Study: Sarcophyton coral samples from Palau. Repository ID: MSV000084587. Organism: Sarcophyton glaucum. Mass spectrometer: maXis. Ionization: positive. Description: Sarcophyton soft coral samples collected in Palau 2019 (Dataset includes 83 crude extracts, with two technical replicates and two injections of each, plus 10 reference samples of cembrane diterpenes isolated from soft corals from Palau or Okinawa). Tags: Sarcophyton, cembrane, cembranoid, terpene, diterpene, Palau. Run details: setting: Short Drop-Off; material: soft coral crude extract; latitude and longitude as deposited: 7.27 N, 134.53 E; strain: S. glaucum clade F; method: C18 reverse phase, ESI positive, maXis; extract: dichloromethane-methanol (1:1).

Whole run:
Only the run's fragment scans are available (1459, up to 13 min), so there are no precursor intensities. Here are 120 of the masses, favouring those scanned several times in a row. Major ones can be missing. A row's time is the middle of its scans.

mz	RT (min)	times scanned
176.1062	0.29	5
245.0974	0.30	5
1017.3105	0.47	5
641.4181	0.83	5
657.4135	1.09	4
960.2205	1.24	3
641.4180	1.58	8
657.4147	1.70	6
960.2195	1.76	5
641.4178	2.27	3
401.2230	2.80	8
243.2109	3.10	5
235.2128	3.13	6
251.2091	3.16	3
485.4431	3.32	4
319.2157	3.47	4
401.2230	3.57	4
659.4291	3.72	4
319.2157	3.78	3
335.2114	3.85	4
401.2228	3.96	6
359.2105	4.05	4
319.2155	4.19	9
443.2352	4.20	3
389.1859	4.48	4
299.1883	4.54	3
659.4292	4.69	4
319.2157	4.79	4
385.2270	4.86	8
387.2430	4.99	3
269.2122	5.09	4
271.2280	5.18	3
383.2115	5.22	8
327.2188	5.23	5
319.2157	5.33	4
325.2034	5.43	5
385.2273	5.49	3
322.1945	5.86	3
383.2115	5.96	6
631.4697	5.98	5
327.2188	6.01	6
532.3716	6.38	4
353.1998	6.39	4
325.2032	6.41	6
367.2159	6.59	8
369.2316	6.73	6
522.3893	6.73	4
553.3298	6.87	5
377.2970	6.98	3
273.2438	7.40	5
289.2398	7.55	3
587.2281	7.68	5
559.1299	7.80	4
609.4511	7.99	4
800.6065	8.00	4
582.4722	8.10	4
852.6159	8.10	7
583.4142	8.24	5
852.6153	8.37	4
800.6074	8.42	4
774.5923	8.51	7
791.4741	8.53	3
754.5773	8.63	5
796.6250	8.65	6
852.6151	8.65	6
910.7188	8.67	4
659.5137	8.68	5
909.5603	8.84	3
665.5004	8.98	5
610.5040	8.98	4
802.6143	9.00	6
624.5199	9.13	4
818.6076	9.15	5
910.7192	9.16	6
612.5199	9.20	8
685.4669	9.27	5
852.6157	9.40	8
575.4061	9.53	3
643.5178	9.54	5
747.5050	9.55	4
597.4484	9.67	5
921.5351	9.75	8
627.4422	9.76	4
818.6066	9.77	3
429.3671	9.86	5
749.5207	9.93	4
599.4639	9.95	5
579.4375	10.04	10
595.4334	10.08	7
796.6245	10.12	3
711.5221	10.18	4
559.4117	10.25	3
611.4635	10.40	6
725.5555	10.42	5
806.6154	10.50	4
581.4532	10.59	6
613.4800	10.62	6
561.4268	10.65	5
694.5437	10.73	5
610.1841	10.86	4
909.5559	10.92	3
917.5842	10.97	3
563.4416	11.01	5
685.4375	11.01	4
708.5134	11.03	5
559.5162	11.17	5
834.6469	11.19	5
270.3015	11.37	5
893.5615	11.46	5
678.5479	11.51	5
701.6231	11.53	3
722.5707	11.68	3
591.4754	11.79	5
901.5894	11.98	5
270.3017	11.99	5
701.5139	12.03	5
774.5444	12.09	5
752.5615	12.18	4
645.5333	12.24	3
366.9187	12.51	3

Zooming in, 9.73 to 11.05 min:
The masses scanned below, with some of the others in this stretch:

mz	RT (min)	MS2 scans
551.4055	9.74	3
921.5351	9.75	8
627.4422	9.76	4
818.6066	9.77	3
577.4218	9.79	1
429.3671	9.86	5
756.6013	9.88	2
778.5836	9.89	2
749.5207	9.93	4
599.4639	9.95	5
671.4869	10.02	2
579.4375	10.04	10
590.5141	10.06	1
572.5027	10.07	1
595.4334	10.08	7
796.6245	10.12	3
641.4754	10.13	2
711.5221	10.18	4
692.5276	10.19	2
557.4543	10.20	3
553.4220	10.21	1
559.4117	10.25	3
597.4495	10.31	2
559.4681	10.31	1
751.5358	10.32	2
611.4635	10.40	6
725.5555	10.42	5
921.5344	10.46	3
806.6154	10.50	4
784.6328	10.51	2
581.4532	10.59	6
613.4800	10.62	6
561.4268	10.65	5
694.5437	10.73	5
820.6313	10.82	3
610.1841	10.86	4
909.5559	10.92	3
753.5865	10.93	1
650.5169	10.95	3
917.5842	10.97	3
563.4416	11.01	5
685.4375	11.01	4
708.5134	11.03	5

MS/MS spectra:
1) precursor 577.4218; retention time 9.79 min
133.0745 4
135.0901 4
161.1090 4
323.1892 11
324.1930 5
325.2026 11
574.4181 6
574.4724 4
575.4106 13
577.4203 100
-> Unknown.

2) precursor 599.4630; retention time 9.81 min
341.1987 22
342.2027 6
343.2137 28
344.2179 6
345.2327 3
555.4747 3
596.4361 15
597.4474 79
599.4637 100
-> Ranked ion formulas (unconfirmed): C33H63N2O7+ 0.17.

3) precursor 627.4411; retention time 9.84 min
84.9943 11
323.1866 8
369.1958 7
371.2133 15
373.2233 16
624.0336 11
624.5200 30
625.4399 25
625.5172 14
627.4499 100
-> Not annotated.

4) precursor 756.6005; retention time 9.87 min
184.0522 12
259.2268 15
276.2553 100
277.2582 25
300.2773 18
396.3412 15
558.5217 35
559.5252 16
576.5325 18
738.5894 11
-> Best ion formula, uncertain: C43H82NO9+. This scan alone may not settle the call.

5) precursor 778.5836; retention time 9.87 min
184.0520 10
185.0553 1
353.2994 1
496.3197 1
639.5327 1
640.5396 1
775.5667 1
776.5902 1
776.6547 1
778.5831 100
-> Best ion formula, uncertain: C43H81NNaO9+. This ion alone may not settle the call. (p = 0.71).
Fragment ions:
- 778.5831 C43H81NNaO9+ precursor
- 184.0520 C12H8O2+•

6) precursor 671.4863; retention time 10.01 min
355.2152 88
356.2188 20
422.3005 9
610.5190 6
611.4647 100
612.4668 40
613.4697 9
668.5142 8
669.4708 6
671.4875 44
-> [M+Na]+ of C39H68O7; a weak lead is Uvaricin, CCCCCCCCCCC(OC(C)=O)C1CCC(C2CCC(C(O)CCCCCCCCCCCCC3=CC(C)OC3=O)O2)O1 or something close to it.

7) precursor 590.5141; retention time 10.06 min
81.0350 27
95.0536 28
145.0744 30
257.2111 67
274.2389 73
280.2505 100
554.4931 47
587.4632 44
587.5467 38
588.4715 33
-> Neutral losses: 2 H2O to 554.4931.

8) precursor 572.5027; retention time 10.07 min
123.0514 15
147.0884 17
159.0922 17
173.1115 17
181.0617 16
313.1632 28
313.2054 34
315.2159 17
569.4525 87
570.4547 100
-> Low-mass fragments fit 159.0922 C10H11N2+. Often a marker: 159.0922 (tryptophan immonium); isomers are possible.

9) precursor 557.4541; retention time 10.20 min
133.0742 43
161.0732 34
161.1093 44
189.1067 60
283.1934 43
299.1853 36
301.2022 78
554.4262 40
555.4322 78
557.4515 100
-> No confident match or formula.

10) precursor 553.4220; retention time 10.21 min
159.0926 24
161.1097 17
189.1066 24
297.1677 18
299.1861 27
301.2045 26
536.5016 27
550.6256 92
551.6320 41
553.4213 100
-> No confident match or formula.

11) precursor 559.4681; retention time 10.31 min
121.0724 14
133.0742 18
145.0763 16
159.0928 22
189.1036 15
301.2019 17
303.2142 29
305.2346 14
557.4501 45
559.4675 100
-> Low-mass fragments fit 145.0763 C9H9N2+.

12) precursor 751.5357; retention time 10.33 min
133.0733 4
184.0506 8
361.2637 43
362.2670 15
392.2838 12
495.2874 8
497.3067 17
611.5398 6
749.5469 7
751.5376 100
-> Not annotated.

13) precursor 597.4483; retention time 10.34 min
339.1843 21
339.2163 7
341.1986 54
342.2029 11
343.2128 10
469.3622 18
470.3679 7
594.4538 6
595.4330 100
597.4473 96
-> Ranked ion formulas (unconfirmed): C33H61N2O7+ 0.19.

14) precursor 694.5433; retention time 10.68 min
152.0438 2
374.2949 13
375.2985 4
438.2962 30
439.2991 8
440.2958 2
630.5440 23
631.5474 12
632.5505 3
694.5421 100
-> Likely inorganic or metal-containing ion. This scan alone may not settle the call. (p = 0.77)

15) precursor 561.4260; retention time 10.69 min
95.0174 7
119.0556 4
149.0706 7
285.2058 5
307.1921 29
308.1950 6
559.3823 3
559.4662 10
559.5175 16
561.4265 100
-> Not annotated.

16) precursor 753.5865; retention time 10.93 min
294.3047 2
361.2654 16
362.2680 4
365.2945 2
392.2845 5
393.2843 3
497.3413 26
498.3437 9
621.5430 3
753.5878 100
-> Neutral losses: C5H8O4 to 621.5430.

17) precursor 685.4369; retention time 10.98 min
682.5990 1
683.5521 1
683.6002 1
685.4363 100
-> Ion formula C42H63NaO4P+; adduct and structure open. This ion alone may not settle the call.

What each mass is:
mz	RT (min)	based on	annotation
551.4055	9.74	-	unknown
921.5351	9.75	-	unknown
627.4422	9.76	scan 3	unknown
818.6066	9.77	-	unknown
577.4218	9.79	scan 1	unknown
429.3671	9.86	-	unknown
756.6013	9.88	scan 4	tentatively C43H82NO9+
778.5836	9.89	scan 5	tentatively C43H81NNaO9+
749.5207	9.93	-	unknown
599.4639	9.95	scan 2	unknown
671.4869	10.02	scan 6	tentatively Uvaricin or an isomer, C39H68O7 [M+Na]+
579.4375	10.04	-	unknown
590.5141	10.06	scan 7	unknown
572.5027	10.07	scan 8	unknown
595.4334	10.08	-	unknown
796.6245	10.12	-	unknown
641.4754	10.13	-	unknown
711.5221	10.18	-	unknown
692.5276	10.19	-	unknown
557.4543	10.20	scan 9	unknown
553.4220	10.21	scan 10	unknown
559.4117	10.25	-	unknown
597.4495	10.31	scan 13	unknown
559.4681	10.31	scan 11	unknown
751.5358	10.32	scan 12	unknown
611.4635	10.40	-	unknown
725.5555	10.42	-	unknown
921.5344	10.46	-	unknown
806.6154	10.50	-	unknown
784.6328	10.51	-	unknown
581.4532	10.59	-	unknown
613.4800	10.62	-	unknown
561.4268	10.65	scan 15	unknown
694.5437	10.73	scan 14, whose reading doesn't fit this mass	unknown
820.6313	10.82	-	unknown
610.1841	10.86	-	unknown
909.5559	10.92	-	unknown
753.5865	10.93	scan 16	unknown
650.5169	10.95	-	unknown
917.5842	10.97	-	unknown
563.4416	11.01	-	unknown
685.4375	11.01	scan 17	probably C42H63NaO4P+
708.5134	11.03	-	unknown